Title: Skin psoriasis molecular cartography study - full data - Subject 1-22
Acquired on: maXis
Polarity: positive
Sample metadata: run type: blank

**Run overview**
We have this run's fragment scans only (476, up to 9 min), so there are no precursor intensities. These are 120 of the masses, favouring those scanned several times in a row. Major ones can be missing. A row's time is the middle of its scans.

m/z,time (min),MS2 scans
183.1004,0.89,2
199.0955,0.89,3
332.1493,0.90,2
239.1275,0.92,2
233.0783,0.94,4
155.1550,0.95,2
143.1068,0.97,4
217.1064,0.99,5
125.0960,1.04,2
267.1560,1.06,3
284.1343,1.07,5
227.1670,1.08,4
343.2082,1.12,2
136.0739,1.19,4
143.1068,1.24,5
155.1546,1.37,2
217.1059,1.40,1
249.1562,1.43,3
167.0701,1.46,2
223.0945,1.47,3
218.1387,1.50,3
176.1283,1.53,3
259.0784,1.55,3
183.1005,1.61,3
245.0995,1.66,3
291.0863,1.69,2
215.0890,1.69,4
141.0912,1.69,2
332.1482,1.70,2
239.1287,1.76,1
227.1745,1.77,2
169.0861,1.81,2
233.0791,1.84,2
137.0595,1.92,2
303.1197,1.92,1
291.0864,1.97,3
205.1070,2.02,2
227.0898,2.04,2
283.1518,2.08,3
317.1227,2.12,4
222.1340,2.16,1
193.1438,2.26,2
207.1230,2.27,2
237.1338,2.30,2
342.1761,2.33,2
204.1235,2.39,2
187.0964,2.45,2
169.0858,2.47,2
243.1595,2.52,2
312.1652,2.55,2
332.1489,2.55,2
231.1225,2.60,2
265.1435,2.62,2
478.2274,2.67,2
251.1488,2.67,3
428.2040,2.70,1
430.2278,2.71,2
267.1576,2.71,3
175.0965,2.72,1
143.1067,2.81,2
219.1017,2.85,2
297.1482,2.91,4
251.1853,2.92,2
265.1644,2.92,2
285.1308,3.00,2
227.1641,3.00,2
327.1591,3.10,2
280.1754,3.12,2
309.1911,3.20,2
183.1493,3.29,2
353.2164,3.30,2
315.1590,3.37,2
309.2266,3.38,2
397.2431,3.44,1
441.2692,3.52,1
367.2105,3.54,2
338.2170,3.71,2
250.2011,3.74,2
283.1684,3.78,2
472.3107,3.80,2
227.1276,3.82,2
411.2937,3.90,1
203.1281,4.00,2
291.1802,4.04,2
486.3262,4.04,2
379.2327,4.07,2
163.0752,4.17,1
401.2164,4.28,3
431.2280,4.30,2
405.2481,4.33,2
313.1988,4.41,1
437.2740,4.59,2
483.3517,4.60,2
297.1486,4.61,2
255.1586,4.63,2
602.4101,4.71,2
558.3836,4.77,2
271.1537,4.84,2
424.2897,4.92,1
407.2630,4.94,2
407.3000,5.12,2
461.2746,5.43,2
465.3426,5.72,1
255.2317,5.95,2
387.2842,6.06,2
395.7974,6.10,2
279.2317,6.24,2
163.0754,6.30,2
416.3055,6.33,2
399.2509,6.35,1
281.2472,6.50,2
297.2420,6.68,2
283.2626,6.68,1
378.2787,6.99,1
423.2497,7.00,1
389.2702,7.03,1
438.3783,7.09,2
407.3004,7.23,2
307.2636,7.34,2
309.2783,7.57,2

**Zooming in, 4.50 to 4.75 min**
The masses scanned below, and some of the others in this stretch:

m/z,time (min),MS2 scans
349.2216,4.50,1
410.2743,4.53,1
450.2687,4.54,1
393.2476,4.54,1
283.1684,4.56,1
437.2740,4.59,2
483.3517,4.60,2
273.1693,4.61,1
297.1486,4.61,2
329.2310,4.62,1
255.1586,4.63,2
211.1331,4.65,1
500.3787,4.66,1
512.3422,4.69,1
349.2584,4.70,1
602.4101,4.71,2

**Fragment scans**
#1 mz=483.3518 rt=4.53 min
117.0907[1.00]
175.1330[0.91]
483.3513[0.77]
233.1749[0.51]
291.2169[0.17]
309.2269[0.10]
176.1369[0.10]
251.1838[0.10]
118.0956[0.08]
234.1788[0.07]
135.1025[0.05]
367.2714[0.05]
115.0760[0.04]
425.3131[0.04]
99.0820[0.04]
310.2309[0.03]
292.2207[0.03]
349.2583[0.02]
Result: Tentatively PPG (8), CC(O)COC(C)COC(C)COC(C)COC(C)COC(C)COC(C)COC(C)CO (C24H50O9, [M+H]+). Likely class: Organooxygen compounds.
Ranked candidates for C24H50O9 [M+H]+:
- PPG (8), CC(O)COC(C)COC(C)COC(C)COC(C)COC(C)COC(C)COC(C)CO, p=0.60
- CC(O)COC(C)COC(C)COC(C)COCC(C)OCC(C)OCC(C)OCC(C)O, p=0.06
- OCCCOCCCOCCCOCCCOCCCOCCCOCCCOCCCO, p=0.06
- something else, p=0.28
Peaks:
- 115.0760: C6H11O2+
- 117.0907: C6H13O2+
- 135.1025: C6H15O3+
- 175.1330: C9H19O3+
- 233.1749: C12H25O4+
- 251.1838: C12H27O5+
- 291.2169: C15H31O5+ (loss of C9H20O4)
- 309.2269: C15H33O6+ (loss of C9H18O3)
- 367.2714: C18H39O7+ (loss of C6H12O2)
- 483.3513: C24H51O9+ (precursor)

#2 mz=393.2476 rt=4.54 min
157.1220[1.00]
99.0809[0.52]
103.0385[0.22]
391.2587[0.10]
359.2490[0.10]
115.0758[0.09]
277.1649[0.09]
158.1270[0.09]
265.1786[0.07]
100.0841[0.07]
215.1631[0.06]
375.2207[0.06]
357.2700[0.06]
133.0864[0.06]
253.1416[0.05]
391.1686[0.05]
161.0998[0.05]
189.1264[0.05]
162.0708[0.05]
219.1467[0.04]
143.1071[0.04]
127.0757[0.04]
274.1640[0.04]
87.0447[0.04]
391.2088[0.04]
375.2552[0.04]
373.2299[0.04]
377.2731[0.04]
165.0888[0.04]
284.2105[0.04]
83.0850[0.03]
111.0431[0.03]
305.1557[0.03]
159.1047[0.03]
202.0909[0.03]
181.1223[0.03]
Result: Likely formula C19H36O8 ([M+H]+, ion C19H37O8+). This scan alone may not settle the call.
Peaks:
- 87.0447: C4H7O2+
- 99.0809: C6H11O+
- 103.0385: C4H7O3+
- 115.0758: C6H11O2+
- 127.0757: C7H11O2+
- 133.0864: C6H13O3+
- 143.1071: C8H15O2+
- 157.1220: C9H17O2+
- 189.1264: C13H17O+
- 215.1631: C12H23O3+ (loss of C7H14O5)
- 265.1786: C16H25O3+
- 277.1649: C13H25O6+ (loss of C6H12O2)

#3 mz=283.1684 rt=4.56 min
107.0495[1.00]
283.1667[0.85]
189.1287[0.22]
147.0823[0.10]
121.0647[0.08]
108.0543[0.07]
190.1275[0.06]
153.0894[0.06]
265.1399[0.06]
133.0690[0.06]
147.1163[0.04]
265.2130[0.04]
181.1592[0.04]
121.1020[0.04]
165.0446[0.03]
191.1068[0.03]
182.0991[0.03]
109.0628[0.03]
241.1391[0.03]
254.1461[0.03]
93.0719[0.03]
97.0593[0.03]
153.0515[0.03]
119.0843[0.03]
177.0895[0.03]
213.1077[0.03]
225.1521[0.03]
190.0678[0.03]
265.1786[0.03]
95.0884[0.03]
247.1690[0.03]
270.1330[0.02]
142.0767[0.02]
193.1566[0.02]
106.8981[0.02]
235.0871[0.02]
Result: Likely formula C19H22O2 ([M+H]+, ion C19H23O2+). This scan alone may not settle the call.
Peaks:
- 107.0495: C7H7O+ (loss of C12H16O)
- 121.0647: C8H9O+ (loss of C11H14O)
- 147.1163: C11H15+ (loss of C8H8O2)
- 189.1287: C13H17O+ (loss of C6H6O)
- 283.1667: C19H23O2+ (precursor)

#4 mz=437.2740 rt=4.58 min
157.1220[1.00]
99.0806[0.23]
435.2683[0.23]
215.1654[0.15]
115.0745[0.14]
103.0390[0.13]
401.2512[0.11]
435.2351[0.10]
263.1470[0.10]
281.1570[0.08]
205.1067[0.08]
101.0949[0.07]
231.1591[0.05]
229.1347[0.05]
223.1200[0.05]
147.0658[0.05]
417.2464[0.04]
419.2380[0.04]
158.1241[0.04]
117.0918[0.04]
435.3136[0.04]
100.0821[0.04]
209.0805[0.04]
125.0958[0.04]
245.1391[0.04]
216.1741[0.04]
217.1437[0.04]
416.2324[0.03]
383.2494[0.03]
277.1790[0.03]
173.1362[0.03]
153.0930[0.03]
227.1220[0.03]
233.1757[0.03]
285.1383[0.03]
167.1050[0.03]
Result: Likely formula C21H40O9 ([M+H]+, ion C21H41O9+).
Ranked candidates for C21H40O9 [M+H]+:
- C=CCOCC(C)OCC(C)OCC(C)OCC(C)OCCOCCOCC(=O)O (in silico), p=0.10
- something else, p=0.90
Peaks:
- 99.0806: C6H11O+
- 101.0949: C6H13O+
- 103.0390: C4H7O3+
- 115.0745: C6H11O2+
- 147.0658: C6H11O4+
- 157.1220: C9H17O2+
- 205.1067: C9H17O5+
- 215.1654: C12H23O3+
- 231.1591: C12H23O4+
- 263.1470: C12H23O6+ (loss of C9H18O3)
- 281.1570: C12H25O7+ (loss of C9H16O2)
- 401.2512: C21H37O7+ (loss of 2 H2O)

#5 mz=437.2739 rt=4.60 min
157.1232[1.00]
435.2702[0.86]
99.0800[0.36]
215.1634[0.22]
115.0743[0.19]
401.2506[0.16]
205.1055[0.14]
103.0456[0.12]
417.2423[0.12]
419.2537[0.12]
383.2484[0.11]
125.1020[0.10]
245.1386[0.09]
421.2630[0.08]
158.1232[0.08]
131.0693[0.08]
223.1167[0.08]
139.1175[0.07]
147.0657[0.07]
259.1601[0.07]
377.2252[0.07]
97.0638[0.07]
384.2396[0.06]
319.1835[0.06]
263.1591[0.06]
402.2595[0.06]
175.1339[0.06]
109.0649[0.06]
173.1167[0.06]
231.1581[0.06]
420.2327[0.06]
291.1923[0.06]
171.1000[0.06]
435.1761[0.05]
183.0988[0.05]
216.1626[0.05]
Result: Likely formula C21H40O9 ([M+H]+, ion C21H41O9+). This scan alone may not settle the call.
Peaks:
- 97.0638: C6H9O+
- 99.0800: C6H11O+
- 109.0649: C7H9O+
- 115.0743: C6H11O2+
- 131.0693: C6H11O3+
- 147.0657: C6H11O4+
- 157.1232: C9H17O2+
- 173.1167: C9H17O3+
- 175.1339: C9H19O3+
- 205.1055: C9H17O5+
- 215.1634: C12H23O3+
- 223.1167: C9H19O6+
- 231.1581: C12H23O4+
- 245.1386: C12H21O5+ (loss of C9H20O4)
- 401.2506: C21H37O7+ (loss of 2 H2O)

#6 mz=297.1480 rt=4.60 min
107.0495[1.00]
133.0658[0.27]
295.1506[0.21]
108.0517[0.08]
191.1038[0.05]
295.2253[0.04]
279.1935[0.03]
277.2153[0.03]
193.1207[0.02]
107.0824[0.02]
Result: Likely formula C19H20O3 ([M+H]+, ion C19H21O3+). This scan alone may not settle the call.
Ranked candidates for C19H20O3 [M+H]+:
- Platyphyllenone, O=C(C=CCCc1ccc(O)cc1)CCc1ccc(O)cc1, p=0.17
- something else, p=0.83
Peaks:
- 107.0495: C7H7O+ (loss of C12H14O2)
- 133.0658: C9H9O+ (loss of C10H12O2)

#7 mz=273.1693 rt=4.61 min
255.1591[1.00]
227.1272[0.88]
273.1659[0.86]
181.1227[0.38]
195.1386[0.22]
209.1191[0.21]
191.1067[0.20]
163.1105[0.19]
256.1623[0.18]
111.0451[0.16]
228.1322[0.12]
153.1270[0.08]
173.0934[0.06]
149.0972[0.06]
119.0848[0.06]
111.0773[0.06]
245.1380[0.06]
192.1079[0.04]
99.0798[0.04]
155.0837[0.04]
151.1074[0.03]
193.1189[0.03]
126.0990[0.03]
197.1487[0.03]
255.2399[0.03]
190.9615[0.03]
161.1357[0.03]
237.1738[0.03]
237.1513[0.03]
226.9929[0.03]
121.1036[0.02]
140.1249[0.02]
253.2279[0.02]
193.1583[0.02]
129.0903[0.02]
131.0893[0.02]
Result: Losses from the precursor: H2O to 255.1591, C2H6O to 227.1272. Ranked ion formulas (unconfirmed): C14H25O5+, score 0.89. The first would be C14H24O5 as [M+H]+. Under C14H25O5+: assigned product ions: 255.1591 C14H23O4+, 245.1380 C12H21O5+, 227.1272 C12H19O4+, 195.1386 C12H19O2+, 191.1067 C12H15O2+, 181.1227 C11H17O2+, 163.1105 C11H15O+, 153.1270 C10H17O+, 149.0972 C10H13O+, 119.0848 C9H11+, 111.0451 C6H7O2+, 99.0798 C6H11O+.

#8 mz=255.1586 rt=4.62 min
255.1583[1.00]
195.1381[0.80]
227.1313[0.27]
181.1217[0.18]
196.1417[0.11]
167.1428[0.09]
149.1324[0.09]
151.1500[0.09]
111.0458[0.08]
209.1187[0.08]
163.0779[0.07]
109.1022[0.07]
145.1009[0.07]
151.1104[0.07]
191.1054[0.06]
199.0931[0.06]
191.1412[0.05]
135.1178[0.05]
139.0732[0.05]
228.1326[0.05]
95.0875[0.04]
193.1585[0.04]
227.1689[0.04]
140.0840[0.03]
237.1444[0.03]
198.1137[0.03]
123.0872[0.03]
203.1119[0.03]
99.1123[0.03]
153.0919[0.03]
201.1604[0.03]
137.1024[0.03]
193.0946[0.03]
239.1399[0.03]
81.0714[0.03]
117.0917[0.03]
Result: Best ion formula, uncertain: C14H23O4+.
Peaks:
- 109.1022: C8H13+ (loss of C6H10O4)
- 135.1178: C10H15+ (loss of C4H8O4)
- 145.1009: C11H13+
- 149.1324: C11H17+ (loss of C3H6O4)
- 151.1104: C10H15O+ (loss of C4H8O3)
- 167.1428: C11H19O+ (loss of C3H4O3)
- 181.1217: C11H17O2+ (loss of C3H6O2)
- 191.1054: C12H15O2+
- 193.1585: C13H21O+ (loss of CH2O3)
- 195.1381: C12H19O2+ (loss of C2H4O2)
- 255.1583: C14H23O4+ (precursor)

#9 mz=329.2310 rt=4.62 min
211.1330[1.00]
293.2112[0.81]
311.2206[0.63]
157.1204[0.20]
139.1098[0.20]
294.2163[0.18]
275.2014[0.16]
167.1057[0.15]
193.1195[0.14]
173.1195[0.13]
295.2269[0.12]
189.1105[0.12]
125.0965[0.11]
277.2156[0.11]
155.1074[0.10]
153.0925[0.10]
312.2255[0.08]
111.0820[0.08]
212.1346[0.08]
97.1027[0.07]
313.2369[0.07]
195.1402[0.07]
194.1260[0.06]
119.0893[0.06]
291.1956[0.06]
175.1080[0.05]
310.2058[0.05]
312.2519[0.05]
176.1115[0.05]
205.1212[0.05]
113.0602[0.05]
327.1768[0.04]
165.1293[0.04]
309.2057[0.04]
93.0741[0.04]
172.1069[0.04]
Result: Likely formula C18H32O5 ([M+H]+, ion C18H33O5+).
Peaks:
- 113.0602: C6H9O2+
- 125.0965: C8H13O+
- 155.1074: C9H15O2+ (loss of C9H18O3)
- 167.1057: C10H15O2+ (loss of C8H18O3)
- 189.1105: C9H17O4+ (loss of C9H16O)
- 211.1330: C12H19O3+ (loss of C6H14O2)
- 275.2014: C18H27O2+ (loss of 3 H2O)
- 293.2112: C18H29O3+ (loss of 2 H2O)
- 311.2206: C18H31O4+ (loss of H2O)

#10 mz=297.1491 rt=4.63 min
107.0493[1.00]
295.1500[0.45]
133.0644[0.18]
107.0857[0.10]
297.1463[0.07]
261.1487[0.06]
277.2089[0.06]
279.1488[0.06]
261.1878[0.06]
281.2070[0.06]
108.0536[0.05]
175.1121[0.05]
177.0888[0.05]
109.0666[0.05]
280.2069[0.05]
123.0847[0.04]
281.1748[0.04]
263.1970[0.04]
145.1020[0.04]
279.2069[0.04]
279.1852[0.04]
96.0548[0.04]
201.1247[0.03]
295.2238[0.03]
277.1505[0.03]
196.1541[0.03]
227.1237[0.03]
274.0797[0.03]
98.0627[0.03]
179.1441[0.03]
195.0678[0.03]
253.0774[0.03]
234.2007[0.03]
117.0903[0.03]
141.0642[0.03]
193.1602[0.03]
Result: Likely formula C19H20O3 ([M+H]+, ion C19H21O3+).
Ranked candidates for C19H20O3 [M+H]+:
- Platyphyllenone, O=C(C=CCCc1ccc(O)cc1)CCc1ccc(O)cc1, p=0.18
- something else, p=0.82
Peaks:
- 107.0493: C7H7O+ (loss of C12H14O2)
- 107.0857: C8H11+ (loss of C11H10O3)
- 133.0644: C9H9O+ (loss of C10H12O2)
- 145.1020: C11H13+ (loss of C8H8O3)
- 175.1121: C12H15O+ (loss of C7H6O2)
- 297.1463: C19H21O3+ (precursor)

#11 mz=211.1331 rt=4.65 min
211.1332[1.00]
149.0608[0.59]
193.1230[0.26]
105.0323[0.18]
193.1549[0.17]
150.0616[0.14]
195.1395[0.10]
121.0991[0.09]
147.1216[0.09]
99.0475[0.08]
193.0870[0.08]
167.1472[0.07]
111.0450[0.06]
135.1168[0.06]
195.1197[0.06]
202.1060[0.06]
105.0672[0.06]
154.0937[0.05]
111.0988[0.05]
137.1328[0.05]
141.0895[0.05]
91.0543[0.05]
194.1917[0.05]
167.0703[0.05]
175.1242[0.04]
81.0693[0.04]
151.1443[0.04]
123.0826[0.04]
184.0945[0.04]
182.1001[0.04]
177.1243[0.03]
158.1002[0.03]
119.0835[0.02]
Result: Likely formula C12H18O3 ([M+H]+, ion C12H19O3+).
Peaks:
- 81.0693: C6H9+ (loss of C6H10O3)
- 91.0543: C7H7+ (loss of C5H12O3)
- 105.0323: C7H5O+
- 111.0450: C6H7O2+ (loss of C6H12O)
- 135.1168: C10H15+ (loss of C2H4O3)
- 137.1328: C10H17+ (loss of C2H2O3)
- 149.0608: C9H9O2+
- 167.0703: C9H11O3+ (loss of C3H8)
- 193.1230: C12H17O2+ (loss of H2O)
- 211.1332: C12H19O3+ (precursor)

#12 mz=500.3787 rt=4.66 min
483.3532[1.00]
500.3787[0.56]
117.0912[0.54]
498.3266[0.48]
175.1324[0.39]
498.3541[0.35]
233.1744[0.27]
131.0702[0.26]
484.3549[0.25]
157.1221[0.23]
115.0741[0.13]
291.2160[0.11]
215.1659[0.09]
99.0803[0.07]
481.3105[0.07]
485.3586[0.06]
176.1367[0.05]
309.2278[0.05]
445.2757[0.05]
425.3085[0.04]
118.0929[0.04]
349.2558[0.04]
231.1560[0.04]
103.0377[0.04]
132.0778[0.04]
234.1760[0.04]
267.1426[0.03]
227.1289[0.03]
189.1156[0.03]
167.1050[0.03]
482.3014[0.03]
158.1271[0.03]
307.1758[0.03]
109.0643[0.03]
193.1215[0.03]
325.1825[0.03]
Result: Appears at about the same time as scan 1, and the two masses fit one molecule, C24H50O9, as [M+H]+ there and [M+NH4]+ here. Likely PPG (8), CC(O)COC(C)COC(C)COC(C)COC(C)COC(C)COC(C)COC(C)CO or a close isomer (C24H50O9, [M+NH4]+). Likely class: Organooxygen compounds.
Ranked candidates for C24H50O9 [M+NH4]+:
- PPG (8), CC(O)COC(C)COC(C)COC(C)COC(C)COC(C)COC(C)COC(C)CO, p=0.42
- CC(O)COC(C)COC(C)COC(C)COCC(C)OCC(C)OCC(C)OCC(C)O, p=0.08
- OCCCOCCCOCCCOCCCOCCCOCCCOCCCOCCCO, p=0.04
- something else, p=0.46
Peaks:
- 99.0803: C6H11O+
- 115.0741: C6H11O2+
- 117.0912: C6H13O2+
- 131.0702: C6H11O3+
- 157.1221: C9H17O2+
- 175.1324: C9H19O3+
- 233.1744: C12H25O4+
- 309.2278: C15H33O6+ (loss of C9H21NO3)
- 425.3085: C21H45O8+ (loss of C3H9NO)
- 483.3532: C24H51O9+ (loss of NH3)
- 500.3787: C24H54NO9+ (precursor)

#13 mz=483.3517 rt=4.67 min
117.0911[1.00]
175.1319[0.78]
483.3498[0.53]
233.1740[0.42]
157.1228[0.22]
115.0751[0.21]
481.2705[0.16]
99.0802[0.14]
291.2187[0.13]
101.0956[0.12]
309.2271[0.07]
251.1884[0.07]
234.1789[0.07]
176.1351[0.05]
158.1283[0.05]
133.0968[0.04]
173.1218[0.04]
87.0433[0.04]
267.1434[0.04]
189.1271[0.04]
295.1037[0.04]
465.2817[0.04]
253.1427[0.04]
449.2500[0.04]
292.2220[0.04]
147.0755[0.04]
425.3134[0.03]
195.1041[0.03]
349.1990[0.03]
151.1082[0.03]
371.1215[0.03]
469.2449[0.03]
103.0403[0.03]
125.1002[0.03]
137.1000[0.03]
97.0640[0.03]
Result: Elutes with scan 12, and together they fit one molecule, C24H50O9, as [M+NH4]+ there and [M+H]+ here. Tentatively PPG (8), CC(O)COC(C)COC(C)COC(C)COC(C)COC(C)COC(C)COC(C)CO (C24H50O9, [M+H]+). Likely class: Organooxygen compounds.
Ranked candidates for C24H50O9 [M+H]+:
- PPG (8), CC(O)COC(C)COC(C)COC(C)COC(C)COC(C)COC(C)COC(C)CO, p=0.59
- CC(O)COC(C)COC(C)COC(C)COCC(C)OCC(C)OCC(C)OCC(C)O, p=0.06
- OCCCOCCCOCCCOCCCOCCCOCCCOCCCOCCCO, p=0.06
- something else, p=0.29
Peaks:
- 87.0433: C4H7O2+
- 99.0802: C6H11O+
- 101.0956: C6H13O+
- 115.0751: C6H11O2+
- 117.0911: C6H13O2+
- 157.1228: C9H17O2+
- 175.1319: C9H19O3+
- 233.1740: C12H25O4+
- 267.1434: C11H23O7+
- 309.2271: C15H33O6+ (loss of C9H18O3)
- 483.3498: C24H51O9+ (precursor)

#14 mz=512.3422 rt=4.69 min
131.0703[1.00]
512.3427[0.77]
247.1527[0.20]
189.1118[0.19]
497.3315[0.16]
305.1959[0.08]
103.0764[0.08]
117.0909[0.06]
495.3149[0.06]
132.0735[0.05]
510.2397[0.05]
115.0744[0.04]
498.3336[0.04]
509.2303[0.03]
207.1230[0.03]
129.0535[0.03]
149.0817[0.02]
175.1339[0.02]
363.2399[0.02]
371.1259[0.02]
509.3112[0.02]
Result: Best ion formula, uncertain: C24H50NO10+.
Peaks:
- 103.0764: C5H11O2+
- 117.0909: C6H13O2+
- 131.0703: C6H11O3+
- 189.1118: C9H17O4+
- 247.1527: C12H23O5+
- 305.1959: C15H29O6+
- 495.3149: C24H47O10+ (loss of NH3)
- 512.3427: C24H50NO10+ (precursor)

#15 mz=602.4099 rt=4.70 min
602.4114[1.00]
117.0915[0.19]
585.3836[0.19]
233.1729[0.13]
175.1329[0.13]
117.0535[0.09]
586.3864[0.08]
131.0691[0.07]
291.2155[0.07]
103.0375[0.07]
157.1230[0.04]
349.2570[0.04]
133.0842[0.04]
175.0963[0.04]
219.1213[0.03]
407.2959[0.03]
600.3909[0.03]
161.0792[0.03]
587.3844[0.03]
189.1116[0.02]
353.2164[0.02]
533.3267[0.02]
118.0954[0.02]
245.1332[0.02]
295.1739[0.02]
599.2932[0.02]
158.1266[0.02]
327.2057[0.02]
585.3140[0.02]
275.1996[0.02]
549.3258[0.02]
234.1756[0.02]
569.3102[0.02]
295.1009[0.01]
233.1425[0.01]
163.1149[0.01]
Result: Losses from the precursor: NH3 to 585.3836. Small ions: 157.1230 C9H17O2+, 117.0915 C6H13O2+, 117.0535 C5H9O3+.

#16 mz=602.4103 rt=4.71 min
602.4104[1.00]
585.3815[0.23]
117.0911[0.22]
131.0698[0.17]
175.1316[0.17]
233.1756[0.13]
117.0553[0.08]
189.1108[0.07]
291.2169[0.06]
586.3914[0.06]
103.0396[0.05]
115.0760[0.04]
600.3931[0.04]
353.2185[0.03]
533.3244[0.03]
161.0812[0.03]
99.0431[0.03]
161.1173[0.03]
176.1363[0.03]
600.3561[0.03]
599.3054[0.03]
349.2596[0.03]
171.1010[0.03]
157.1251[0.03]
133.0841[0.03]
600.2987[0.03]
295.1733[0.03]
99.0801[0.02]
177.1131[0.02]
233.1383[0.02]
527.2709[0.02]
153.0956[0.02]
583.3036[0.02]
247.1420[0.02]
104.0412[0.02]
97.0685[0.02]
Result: Losses from the precursor: NH3 to 585.3815. Ranked ion formulas (unconfirmed): C28H60NO12+, score 0.66. The first would be C28H56O12 as [M+NH4]+. Under C28H60NO12+: assigned product ions: 585.3815 C28H57O12+, 353.2185 C16H33O8+, 349.2596 C18H37O6+, 295.1733 C13H27O7+, 291.2169 C15H31O5+, 233.1756 C12H25O4+, 233.1383 C11H21O5+, 189.1108 C9H17O4+, 177.1131 C8H17O4+, 175.1316 C9H19O3+, 171.1010 C9H15O3+, 161.1173 C8H17O3+, 161.0812 C7H13O4+, 131.0698 C6H11O3+, 117.0911 C6H13O2+, 117.0553 C5H9O3+, 115.0760 C6H11O2+, 103.0396 C4H7O3+, 99.0801 C6H11O+, 99.0431 C5H7O2+.

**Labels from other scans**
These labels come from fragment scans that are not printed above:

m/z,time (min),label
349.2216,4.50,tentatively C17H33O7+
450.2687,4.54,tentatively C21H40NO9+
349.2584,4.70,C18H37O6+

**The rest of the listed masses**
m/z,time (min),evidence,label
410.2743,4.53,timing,probably [M+NH4]+ of the molecule that gives 393.2476 (C19H36O8)
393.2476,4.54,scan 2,probably C19H36O8 [M+H]+
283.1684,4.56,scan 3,probably C19H22O2 [M+H]+
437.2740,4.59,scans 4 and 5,probably C21H40O9 [M+H]+
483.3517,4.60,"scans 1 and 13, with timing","probably [M+H]+ of the molecule that gives 500.3787 (likely PPG (8) or an isomer), usually a lab contaminant"
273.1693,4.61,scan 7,unknown
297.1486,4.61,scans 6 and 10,probably C19H20O3 [M+H]+
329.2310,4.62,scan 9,probably C18H32O5 [M+H]+
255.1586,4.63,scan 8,tentatively C14H23O4+
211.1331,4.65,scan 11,probably C12H18O3 [M+H]+
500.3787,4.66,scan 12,"likely PPG (8) or an isomer, C24H50O9 [M+NH4]+, usually a lab contaminant"
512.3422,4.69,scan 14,tentatively C24H50NO10+
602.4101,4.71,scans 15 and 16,unknown

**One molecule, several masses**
- At 4.54 min, 2 masses probably come from one molecule, C19H36O8: 393.2476 [M+H]+ and 410.2743 [M+NH4]+.
- At 4.66 min, 2 masses probably come from one molecule, likely PPG (8) or an isomer (C24H50O9), usually a lab contaminant: 500.3787 [M+NH4]+ and 483.3517 [M+H]+.